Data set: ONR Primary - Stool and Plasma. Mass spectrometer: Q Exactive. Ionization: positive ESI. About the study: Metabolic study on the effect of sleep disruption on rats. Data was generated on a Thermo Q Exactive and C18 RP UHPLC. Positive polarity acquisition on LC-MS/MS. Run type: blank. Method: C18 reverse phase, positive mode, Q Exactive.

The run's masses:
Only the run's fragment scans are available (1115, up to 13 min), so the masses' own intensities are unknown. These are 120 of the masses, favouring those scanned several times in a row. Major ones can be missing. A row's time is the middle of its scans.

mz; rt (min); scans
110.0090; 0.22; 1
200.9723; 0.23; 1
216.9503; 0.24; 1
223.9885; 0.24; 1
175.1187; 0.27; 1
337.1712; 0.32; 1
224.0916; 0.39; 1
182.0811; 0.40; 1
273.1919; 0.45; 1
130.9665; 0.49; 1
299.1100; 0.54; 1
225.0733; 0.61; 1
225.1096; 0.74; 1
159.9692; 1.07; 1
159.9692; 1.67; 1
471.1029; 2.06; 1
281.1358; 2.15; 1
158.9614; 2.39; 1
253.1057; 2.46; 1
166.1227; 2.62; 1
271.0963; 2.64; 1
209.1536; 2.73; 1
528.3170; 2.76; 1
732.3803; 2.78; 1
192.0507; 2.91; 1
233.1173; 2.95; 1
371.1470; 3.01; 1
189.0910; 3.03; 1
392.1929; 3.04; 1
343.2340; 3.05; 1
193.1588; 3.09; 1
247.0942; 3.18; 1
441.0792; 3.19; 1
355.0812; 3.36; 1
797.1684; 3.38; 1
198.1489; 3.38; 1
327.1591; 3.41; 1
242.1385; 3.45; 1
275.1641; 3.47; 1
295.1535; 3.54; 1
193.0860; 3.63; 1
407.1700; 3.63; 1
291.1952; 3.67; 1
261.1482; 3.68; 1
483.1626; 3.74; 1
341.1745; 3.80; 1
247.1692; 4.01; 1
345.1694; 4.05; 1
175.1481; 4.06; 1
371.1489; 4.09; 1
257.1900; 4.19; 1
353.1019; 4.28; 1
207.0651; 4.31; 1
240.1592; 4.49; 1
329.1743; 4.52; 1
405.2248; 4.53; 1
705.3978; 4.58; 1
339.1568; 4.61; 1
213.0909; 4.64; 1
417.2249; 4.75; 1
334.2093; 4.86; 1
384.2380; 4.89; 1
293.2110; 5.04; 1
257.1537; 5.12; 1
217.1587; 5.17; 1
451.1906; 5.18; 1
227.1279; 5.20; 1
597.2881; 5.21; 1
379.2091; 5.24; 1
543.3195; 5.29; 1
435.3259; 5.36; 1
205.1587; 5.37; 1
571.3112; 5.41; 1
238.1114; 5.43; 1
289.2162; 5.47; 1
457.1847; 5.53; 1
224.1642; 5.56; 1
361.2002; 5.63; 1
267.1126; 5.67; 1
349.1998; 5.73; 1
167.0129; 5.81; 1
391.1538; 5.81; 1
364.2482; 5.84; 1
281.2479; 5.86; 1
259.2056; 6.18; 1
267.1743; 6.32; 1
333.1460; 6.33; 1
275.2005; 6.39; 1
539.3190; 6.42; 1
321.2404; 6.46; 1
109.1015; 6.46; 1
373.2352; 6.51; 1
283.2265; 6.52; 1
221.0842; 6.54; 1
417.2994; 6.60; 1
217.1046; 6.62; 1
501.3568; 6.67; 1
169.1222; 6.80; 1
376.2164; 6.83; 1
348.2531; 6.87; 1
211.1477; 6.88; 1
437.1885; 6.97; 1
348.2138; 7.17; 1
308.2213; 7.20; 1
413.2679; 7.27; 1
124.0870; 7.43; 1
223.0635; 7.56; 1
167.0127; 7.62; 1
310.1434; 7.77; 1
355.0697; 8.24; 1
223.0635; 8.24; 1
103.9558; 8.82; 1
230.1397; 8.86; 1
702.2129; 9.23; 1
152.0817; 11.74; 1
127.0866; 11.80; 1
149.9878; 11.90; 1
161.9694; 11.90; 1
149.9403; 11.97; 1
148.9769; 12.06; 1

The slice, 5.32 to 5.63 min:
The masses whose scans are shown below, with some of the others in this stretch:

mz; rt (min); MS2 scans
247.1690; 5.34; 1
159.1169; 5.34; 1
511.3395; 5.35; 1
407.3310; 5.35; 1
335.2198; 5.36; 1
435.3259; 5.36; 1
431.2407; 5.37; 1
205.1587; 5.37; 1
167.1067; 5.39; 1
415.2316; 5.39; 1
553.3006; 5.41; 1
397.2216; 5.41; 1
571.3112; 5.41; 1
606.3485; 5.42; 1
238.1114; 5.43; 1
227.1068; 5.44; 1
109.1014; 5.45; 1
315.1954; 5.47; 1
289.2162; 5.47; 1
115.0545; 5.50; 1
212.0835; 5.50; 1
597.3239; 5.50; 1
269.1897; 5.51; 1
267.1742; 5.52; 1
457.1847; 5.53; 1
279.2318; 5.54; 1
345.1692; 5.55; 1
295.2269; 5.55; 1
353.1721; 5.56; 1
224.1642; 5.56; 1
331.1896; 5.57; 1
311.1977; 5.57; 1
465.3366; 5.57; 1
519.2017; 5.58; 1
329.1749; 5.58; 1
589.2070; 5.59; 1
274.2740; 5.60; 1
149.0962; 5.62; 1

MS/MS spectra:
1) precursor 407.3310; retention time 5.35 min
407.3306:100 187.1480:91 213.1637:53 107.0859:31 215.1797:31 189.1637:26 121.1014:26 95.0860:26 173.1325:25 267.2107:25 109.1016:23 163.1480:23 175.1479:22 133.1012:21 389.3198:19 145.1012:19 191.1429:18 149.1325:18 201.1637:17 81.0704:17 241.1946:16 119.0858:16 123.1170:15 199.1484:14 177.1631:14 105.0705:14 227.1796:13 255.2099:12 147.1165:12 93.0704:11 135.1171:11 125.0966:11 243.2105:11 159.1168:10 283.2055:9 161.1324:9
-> The ion is C29H43O+.
Fragment ions:
- 407.3306 = precursor
- 283.2055 = C20H27O+
- 267.2107 = C20H27+
- 243.2105 = C18H27+
- 241.1946 = C18H25+
- 227.1796 = C17H23+
- 215.1797 = C16H23+
- 213.1637 = C16H21+
- 201.1637 = C15H21+
- 199.1484 = C15H19+
- 191.1429 = C13H19O+
- 189.1637 = C14H21+
- 187.1480 = C14H19+
- 175.1479 = C13H19+
- 173.1325 = C13H17+
- 163.1480 = C12H19+
- 161.1324 = C12H17+
- 159.1168 = C12H15+
- 149.1325 = C11H17+
- 147.1165 = C11H15+
- 145.1012 = C11H13+
- 135.1171 = C10H15+
- 133.1012 = C10H13+
- 125.0966 = C8H13O+
- 123.1170 = C9H15+
- 121.1014 = C9H13+
- 119.0858 = C9H11+
- 109.1016 = C8H13+
- 107.0859 = C8H11+
- 105.0705 = C8H9+
- 95.0860 = C7H11+
- 93.0704 = C7H9+
- 81.0704 = C6H9+

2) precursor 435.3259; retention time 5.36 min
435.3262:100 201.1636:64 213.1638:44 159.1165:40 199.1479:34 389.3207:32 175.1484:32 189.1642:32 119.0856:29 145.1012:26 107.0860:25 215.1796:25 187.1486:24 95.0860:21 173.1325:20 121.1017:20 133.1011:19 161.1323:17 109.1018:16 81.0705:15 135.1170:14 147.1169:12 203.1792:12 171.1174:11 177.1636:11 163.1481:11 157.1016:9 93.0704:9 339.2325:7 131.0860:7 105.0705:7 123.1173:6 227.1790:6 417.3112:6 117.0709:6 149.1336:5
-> The ion is C30H43O2+.
Fragment ions:
- 435.3262 = precursor
- 389.3207 = C29H41+
- 339.2325 = C23H31O2+
- 227.1790 = C17H23+
- 215.1796 = C16H23+
- 213.1638 = C16H21+
- 203.1792 = C15H23+
- 201.1636 = C15H21+
- 199.1479 = C15H19+
- 189.1642 = C14H21+
- 187.1486 = C14H19+
- 177.1636 = C13H21+
- 175.1484 = C13H19+
- 173.1325 = C13H17+
- 171.1174 = C13H15+
- 163.1481 = C12H19+
- 161.1323 = C12H17+
- 159.1165 = C12H15+
- 157.1016 = C12H13+
- 149.1336 = C11H17+
- 147.1169 = C11H15+
- 145.1012 = C11H13+
- 135.1170 = C10H15+
- 133.1011 = C10H13+
- 131.0860 = C10H11+
- 123.1173 = C9H15+
- 121.1017 = C9H13+
- 119.0856 = C9H11+
- 117.0709 = C9H9+
- 109.1018 = C8H13+
- 107.0860 = C8H11+
- 105.0705 = C8H9+
- 95.0860 = C7H11+
- 93.0704 = C7H9+
- 81.0705 = C6H9+

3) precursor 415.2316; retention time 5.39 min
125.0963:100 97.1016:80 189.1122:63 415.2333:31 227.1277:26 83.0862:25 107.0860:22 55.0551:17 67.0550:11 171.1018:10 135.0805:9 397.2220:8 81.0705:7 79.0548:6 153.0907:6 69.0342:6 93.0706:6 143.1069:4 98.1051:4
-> The ion is C21H35O8+.
Fragment ions:
- 415.2333 = precursor
- 397.2220 = C21H33O7+
- 227.1277 = C12H19O4+
- 189.1122 = C9H17O4+
- 171.1018 = C9H15O3+
- 153.0907 = C9H13O2+
- 143.1069 = C8H15O2+
- 135.0805 = C9H11O+
- 125.0963 = C8H13O+
- 107.0860 = C8H11+
- 97.1016 = C7H13+
- 93.0706 = C7H9+
- 83.0862 = C6H11+
- 81.0705 = C6H9+
- 79.0548 = C6H7+
- 69.0342 = C4H5O+
- 67.0550 = C5H7+
- 55.0551 = C4H7+

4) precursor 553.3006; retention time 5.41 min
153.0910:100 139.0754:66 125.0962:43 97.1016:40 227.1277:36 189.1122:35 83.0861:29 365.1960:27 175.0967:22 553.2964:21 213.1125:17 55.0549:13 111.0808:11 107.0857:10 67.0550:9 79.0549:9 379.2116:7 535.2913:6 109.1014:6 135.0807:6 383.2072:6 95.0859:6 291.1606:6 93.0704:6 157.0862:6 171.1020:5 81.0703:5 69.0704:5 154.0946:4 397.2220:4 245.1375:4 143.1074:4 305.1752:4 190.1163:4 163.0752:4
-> Tentative composition C29H45O10+. This ion alone may not settle the call.
Fragment ions:
- 553.2964 = precursor
- 535.2913 = C29H43O9+
- 397.2220 = C21H33O7+
- 383.2072 = C20H31O7+
- 379.2116 = C21H31O6+
- 365.1960 = C20H29O6+
- 305.1752 = C18H25O4+
- 291.1606 = C17H23O4+
- 227.1277 = C12H19O4+
- 213.1125 = C11H17O4+
- 189.1122 = C9H17O4+
- 175.0967 = C8H15O4+
- 171.1020 = C9H15O3+
- 163.0752 = C10H11O2+
- 157.0862 = C8H13O3+
- 153.0910 = C9H13O2+
- 143.1074 = C8H15O2+
- 139.0754 = C8H11O2+
- 135.0807 = C9H11O+
- 125.0962 = C8H13O+
- 111.0808 = C7H11O+
- 109.1014 = C8H13+
- 107.0857 = C8H11+
- 97.1016 = C7H13+
- 95.0859 = C7H11+
- 93.0704 = C7H9+
- 83.0861 = C6H11+
- 81.0703 = C6H9+
- 79.0549 = C6H7+
- 69.0704 = C5H9+
- 67.0550 = C5H7+
- 55.0549 = C4H7+

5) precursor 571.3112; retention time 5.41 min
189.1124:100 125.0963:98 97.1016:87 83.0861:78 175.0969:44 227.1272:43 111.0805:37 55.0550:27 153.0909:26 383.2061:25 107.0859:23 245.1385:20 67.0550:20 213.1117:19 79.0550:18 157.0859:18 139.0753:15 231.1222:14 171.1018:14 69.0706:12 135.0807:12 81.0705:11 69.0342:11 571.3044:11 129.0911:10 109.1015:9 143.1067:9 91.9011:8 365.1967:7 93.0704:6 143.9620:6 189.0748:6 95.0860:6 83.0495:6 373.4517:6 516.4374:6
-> C29H47O11+; most likely C29H46O11 as [M+H]+. No structure assigned.
Fragment ions:
- 383.2061 = C20H31O7+
- 365.1967 = C20H29O6+
- 245.1385 = C12H21O5+
- 213.1117 = C11H17O4+
- 189.1124 = C9H17O4+
- 175.0969 = C8H15O4+
- 171.1018 = C9H15O3+
- 157.0859 = C8H13O3+
- 153.0909 = C9H13O2+
- 143.1067 = C8H15O2+
- 139.0753 = C8H11O2+
- 135.0807 = C9H11O+
- 129.0911 = C7H13O2+
- 125.0963 = C8H13O+
- 111.0805 = C7H11O+
- 109.1015 = C8H13+
- 107.0859 = C8H11+
- 97.1016 = C7H13+
- 95.0860 = C7H11+
- 93.0704 = C7H9+
- 83.0861 = C6H11+
- 83.0495 = C5H7O+
- 81.0705 = C6H9+
- 79.0550 = C6H7+
- 69.0706 = C5H9+
- 69.0342 = C4H5O+
- 67.0550 = C5H7+
- 55.0550 = C4H7+

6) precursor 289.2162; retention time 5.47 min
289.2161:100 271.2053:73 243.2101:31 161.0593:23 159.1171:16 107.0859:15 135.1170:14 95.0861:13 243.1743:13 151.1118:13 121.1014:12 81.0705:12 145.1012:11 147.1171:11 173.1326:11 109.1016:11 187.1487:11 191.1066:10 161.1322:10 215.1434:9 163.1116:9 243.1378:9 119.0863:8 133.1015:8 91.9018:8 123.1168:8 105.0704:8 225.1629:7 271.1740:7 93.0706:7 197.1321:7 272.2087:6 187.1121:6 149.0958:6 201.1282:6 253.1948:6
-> The ion is C19H29O2+.
Candidates, with the chance of each:
- CC1(C)CCC2=C1CCC1C2CCC2CC(=O)OCC21C as [M+H]+ (6%)
- 16-alpha-hydroxyandrosterone, CC12CCC3C(CCC4CC(O)CCC43C)C1CC(O)C2=O as [M+H-H2O]+ (4%)
- something else (90%)
Fragment ions:
- 289.2161 = precursor
- 271.2053 = C19H27O+
- 253.1948 = C19H25+
- 243.1743 = C17H23O+
- 215.1434 = C15H19O+
- 201.1282 = C14H17O+
- 191.1066 = C12H15O2+
- 187.1487 = C14H19+
- 187.1121 = C13H15O+
- 173.1326 = C13H17+
- 163.1116 = C11H15O+
- 161.1322 = C12H17+
- 161.0593 = C10H9O2+
- 159.1171 = C12H15+
- 151.1118 = C10H15O+
- 149.0958 = C10H13O+
- 147.1171 = C11H15+
- 145.1012 = C11H13+
- 135.1170 = C10H15+
- 133.1015 = C10H13+
- 123.1168 = C9H15+
- 121.1014 = C9H13+
- 119.0863 = C9H11+
- 109.1016 = C8H13+
- 107.0859 = C8H11+
- 105.0704 = C8H9+
- 95.0861 = C7H11+
- 93.0706 = C7H9+
- 81.0705 = C6H9+

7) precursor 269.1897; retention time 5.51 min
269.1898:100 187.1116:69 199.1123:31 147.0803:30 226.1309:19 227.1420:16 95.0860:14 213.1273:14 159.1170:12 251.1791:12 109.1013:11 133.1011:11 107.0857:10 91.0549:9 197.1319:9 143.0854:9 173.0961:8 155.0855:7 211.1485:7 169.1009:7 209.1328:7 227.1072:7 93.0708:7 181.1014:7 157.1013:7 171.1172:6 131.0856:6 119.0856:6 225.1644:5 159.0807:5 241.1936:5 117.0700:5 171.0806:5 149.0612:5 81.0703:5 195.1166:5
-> The ion is C19H25O+. Class: Prenol lipids. Possibly formed in the source.
Fragment ions:
- 269.1898 = precursor
- 251.1791 = C19H23+
- 225.1644 = C17H21+
- 213.1273 = C15H17O+
- 211.1485 = C16H19+
- 209.1328 = C16H17+
- 199.1123 = C14H15O+
- 197.1319 = C15H17+
- 195.1166 = C15H15+
- 187.1116 = C13H15O+
- 181.1014 = C14H13+
- 173.0961 = C12H13O+
- 171.1172 = C13H15+
- 171.0806 = C12H11O+
- 169.1009 = C13H13+
- 159.1170 = C12H15+
- 159.0807 = C11H11O+
- 157.1013 = C12H13+
- 155.0855 = C12H11+
- 147.0803 = C10H11O+
- 143.0854 = C11H11+
- 133.1011 = C10H13+
- 131.0856 = C10H11+
- 119.0856 = C9H11+
- 117.0700 = C9H9+
- 109.1013 = C8H13+
- 107.0857 = C8H11+
- 95.0860 = C7H11+
- 93.0708 = C7H9+
- 91.0549 = C7H7+
- 81.0703 = C6H9+

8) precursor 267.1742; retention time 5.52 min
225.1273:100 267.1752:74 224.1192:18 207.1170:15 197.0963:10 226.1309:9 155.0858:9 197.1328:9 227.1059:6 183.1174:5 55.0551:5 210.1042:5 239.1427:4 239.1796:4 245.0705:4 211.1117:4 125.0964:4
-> The ion is C19H23O+.
Fragment ions:
- 267.1752 = precursor
- 239.1796 = C18H23+
- 239.1427 = C17H19O+
- 225.1273 = C16H17O+
- 224.1192 = C16H16O+•
- 211.1117 = C15H15O+
- 207.1170 = C16H15+
- 197.1328 = C15H17+
- 197.0963 = C14H13O+
- 183.1174 = C14H15+
- 155.0858 = C12H11+
- 125.0964 = C8H13O+
- 55.0551 = C4H7+

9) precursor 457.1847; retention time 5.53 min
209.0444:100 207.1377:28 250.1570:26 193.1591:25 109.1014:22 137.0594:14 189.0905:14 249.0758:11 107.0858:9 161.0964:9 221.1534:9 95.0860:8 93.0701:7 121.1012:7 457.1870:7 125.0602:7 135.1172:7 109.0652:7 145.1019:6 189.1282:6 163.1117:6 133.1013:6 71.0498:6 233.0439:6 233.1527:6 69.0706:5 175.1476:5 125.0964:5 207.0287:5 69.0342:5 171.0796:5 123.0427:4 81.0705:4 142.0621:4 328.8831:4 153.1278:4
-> Fragments with one fitting formula: 163.1117 C11H15O+, 145.1019 C11H13+, 135.1172 C10H15+, 133.1013 C10H13+, 125.0964 C8H13O+, 125.0602 C7H9O2+, 121.1012 C9H13+, 109.1014 C8H13+, 109.0652 C7H9O+, 107.0858 C8H11+, 95.0860 C7H11+, 93.0701 C7H9+, 71.0498 C4H7O+. Ranked ion formulas (unconfirmed): C25H29O8+ 0.34. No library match.

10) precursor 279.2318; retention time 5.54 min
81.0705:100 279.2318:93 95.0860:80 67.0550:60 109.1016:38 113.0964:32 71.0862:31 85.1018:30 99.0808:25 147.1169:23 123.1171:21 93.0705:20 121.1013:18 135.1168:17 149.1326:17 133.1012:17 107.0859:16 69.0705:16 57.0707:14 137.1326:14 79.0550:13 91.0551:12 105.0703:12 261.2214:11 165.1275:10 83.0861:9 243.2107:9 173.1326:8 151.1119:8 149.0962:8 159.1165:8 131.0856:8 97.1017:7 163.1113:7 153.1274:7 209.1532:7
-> The ion is C18H31O2+. Class: Fatty Acyls.
Fragment ions:
- 279.2318 = precursor
- 261.2214 = C18H29O+
- 243.2107 = C18H27+
- 209.1532 = C13H21O2+
- 165.1275 = C11H17O+
- 163.1113 = C11H15O+
- 153.1274 = C10H17O+
- 151.1119 = C10H15O+
- 149.1326 = C11H17+
- 149.0962 = C10H13O+
- 147.1169 = C11H15+
- 137.1326 = C10H17+
- 135.1168 = C10H15+
- 133.1012 = C10H13+
- 131.0856 = C10H11+
- 123.1171 = C9H15+
- 121.1013 = C9H13+
- 113.0964 = C7H13O+
- 109.1016 = C8H13+
- 107.0859 = C8H11+
- 105.0703 = C8H9+
- 99.0808 = C6H11O+
- 97.1017 = C7H13+
- 95.0860 = C7H11+
- 93.0705 = C7H9+
- 91.0551 = C7H7+
- 85.1018 = C6H13+
- 83.0861 = C6H11+
- 81.0705 = C6H9+
- 79.0550 = C6H7+
- 71.0862 = C5H11+
- 69.0705 = C5H9+
- 67.0550 = C5H7+
- 57.0707 = C4H9+

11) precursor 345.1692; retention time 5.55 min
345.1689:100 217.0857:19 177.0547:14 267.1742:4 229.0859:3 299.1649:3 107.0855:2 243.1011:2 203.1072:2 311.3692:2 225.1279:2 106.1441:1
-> The ion is C20H25O5+. Class: Prenol lipids.
Fragment ions:
- 345.1689 = precursor
- 299.1649 = C19H23O3+
- 267.1742 = C19H23O+
- 243.1011 = C15H15O3+
- 229.0859 = C14H13O3+
- 225.1279 = C16H17O+
- 217.0857 = C13H13O3+
- 203.1072 = C13H15O2+
- 177.0547 = C10H9O3+
- 107.0855 = C8H11+

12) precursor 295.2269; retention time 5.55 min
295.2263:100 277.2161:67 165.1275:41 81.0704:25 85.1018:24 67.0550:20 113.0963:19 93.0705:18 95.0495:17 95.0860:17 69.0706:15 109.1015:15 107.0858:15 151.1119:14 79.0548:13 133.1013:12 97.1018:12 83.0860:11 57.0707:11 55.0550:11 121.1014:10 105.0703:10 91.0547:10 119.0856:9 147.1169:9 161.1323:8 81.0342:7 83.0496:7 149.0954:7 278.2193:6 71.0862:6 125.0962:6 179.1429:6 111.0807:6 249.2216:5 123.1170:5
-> C18H31O3+; most likely C18H30O3 as [M+H]+. No structure assigned.
Fragment ions:
- 295.2263 = precursor
- 277.2161 = C18H29O2+
- 249.2216 = C17H29O+
- 179.1429 = C12H19O+
- 165.1275 = C11H17O+
- 161.1323 = C12H17+
- 151.1119 = C10H15O+
- 149.0954 = C10H13O+
- 147.1169 = C11H15+
- 133.1013 = C10H13+
- 125.0962 = C8H13O+
- 123.1170 = C9H15+
- 121.1014 = C9H13+
- 119.0856 = C9H11+
- 113.0963 = C7H13O+
- 111.0807 = C7H11O+
- 109.1015 = C8H13+
- 107.0858 = C8H11+
- 105.0703 = C8H9+
- 97.1018 = C7H13+
- 95.0860 = C7H11+
- 95.0495 = C6H7O+
- 93.0705 = C7H9+
- 91.0547 = C7H7+
- 85.1018 = C6H13+
- 83.0860 = C6H11+
- 83.0496 = C5H7O+
- 81.0704 = C6H9+
- 81.0342 = C5H5O+
- 79.0548 = C6H7+
- 71.0862 = C5H11+
- 69.0706 = C5H9+
- 67.0550 = C5H7+
- 57.0707 = C4H9+
- 55.0550 = C4H7+

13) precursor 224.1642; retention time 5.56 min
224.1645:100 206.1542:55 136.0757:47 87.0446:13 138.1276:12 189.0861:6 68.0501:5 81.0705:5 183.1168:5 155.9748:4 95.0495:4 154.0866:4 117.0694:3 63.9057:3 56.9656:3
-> C13H22NO2+; most likely C13H21NO2 as [M+H]+. No structure assigned.
Fragment ions:
- 224.1645 = precursor
- 206.1542 = C13H20NO+
- 154.0866 = C8H12NO2+
- 138.1276 = C9H16N+
- 136.0757 = C8H10NO+
- 117.0694 = C9H9+
- 95.0495 = C6H7O+
- 87.0446 = C4H7O2+
- 81.0705 = C6H9+
- 68.0501 = C4H6N+

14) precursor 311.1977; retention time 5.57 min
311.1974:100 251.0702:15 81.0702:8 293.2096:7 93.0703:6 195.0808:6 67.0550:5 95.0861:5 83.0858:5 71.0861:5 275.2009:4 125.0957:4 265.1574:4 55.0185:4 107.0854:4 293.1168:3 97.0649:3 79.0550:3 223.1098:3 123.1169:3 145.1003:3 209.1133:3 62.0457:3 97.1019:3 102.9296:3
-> The ion is C19H28NaO2+. This ion alone may not settle the call.
Fragment ions:
- 311.1974 = precursor
- 275.2009 = C18H27O2+
- 265.1574 = C17H22NaO+
- 223.1098 = C14H16NaO+
- 125.0957 = C8H13O+
- 123.1169 = C9H15+
- 107.0854 = C8H11+
- 97.1019 = C7H13+
- 97.0649 = C6H9O+
- 95.0861 = C7H11+
- 93.0703 = C7H9+
- 83.0858 = C6H11+
- 81.0702 = C6H9+
- 79.0550 = C6H7+
- 71.0861 = C5H11+
- 67.0550 = C5H7+
- 55.0185 = C3H3O+

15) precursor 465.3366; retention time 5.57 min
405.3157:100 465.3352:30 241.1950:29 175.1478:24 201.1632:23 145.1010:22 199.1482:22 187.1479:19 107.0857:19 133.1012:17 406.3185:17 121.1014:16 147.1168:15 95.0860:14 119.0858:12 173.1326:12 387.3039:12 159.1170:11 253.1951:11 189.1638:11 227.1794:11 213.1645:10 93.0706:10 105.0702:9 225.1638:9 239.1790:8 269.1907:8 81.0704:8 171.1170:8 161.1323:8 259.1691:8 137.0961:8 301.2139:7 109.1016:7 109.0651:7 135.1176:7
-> The ion is C31H45O3+.
Fragment ions:
- 465.3352 = precursor
- 405.3157 = C29H41O+
- 269.1907 = C19H25O+
- 259.1691 = C17H23O2+
- 253.1951 = C19H25+
- 241.1950 = C18H25+
- 239.1790 = C18H23+
- 227.1794 = C17H23+
- 225.1638 = C17H21+
- 213.1645 = C16H21+
- 201.1632 = C15H21+
- 199.1482 = C15H19+
- 189.1638 = C14H21+
- 187.1479 = C14H19+
- 175.1478 = C13H19+
- 173.1326 = C13H17+
- 171.1170 = C13H15+
- 161.1323 = C12H17+
- 159.1170 = C12H15+
- 147.1168 = C11H15+
- 145.1010 = C11H13+
- 137.0961 = C9H13O+
- 135.1176 = C10H15+
- 133.1012 = C10H13+
- 121.1014 = C9H13+
- 119.0858 = C9H11+
- 109.1016 = C8H13+
- 109.0651 = C7H9O+
- 107.0857 = C8H11+
- 105.0702 = C8H9+
- 95.0860 = C7H11+
- 93.0706 = C7H9+
- 81.0704 = C6H9+

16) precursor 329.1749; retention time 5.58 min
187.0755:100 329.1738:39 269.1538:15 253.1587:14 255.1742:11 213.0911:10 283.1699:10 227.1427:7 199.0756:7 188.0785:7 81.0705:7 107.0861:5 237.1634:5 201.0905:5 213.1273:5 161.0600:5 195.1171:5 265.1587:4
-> The ion is C20H25O4+. Possibly formed in the source.
Fragment ions:
- 329.1738 = precursor
- 283.1699 = C19H23O2+
- 269.1538 = C18H21O2+
- 265.1587 = C19H21O+
- 255.1742 = C18H23O+
- 253.1587 = C18H21O+
- 237.1634 = C18H21+
- 227.1427 = C16H19O+
- 213.1273 = C15H17O+
- 213.0911 = C14H13O2+
- 201.0905 = C13H13O2+
- 199.0756 = C13H11O2+
- 195.1171 = C15H15+
- 187.0755 = C12H11O2+
- 161.0600 = C10H9O2+
- 107.0861 = C8H11+
- 81.0705 = C6H9+

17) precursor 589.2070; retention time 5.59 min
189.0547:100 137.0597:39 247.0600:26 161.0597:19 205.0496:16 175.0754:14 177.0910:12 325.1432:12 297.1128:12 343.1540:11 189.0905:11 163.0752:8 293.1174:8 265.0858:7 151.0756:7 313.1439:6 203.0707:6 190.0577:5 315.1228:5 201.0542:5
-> Fragments with one fitting formula: 151.0756 C9H11O2+. No confident formula. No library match.

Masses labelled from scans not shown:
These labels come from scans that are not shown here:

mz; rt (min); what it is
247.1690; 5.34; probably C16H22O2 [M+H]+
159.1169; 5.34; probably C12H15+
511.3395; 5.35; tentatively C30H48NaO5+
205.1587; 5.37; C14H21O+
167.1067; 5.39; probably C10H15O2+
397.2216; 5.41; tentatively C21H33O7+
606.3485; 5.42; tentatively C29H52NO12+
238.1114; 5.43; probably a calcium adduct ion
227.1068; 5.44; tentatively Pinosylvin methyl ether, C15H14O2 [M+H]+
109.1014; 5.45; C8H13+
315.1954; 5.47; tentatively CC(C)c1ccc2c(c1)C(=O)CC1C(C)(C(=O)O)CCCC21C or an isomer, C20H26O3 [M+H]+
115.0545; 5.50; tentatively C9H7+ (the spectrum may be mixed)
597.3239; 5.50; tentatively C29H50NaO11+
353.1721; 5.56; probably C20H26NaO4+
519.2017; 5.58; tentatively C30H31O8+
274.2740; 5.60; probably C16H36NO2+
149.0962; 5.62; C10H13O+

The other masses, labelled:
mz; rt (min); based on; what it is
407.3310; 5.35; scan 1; C29H43O+
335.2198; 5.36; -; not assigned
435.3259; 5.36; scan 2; C30H43O2+
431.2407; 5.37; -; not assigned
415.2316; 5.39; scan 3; C21H35O8+
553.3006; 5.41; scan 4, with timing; probably [M+H-H2O]+ of the molecule that gives 571.3112 (C29H46O11)
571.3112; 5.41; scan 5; probably C29H46O11 [M+H]+
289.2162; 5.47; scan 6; C19H29O2+
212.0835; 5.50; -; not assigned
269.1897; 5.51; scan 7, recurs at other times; C19H25O+ (perhaps background, or a peak's tail)
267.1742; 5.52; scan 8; C19H23O+
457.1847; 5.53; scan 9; not assigned
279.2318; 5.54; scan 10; C18H31O2+
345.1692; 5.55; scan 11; C20H25O5+
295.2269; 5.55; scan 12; probably C18H30O3 [M+H]+
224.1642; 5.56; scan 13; probably C13H21NO2 [M+H]+
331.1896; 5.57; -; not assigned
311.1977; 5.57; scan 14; probably C19H28NaO2+
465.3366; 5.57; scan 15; C31H45O3+
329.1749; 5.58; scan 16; C20H25O4+
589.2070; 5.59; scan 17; not assigned

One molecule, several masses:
- At 5.41 min, 2 masses probably come from one molecule, C29H46O11: 571.3112 [M+H]+ and 553.3006 [M+H-H2O]+.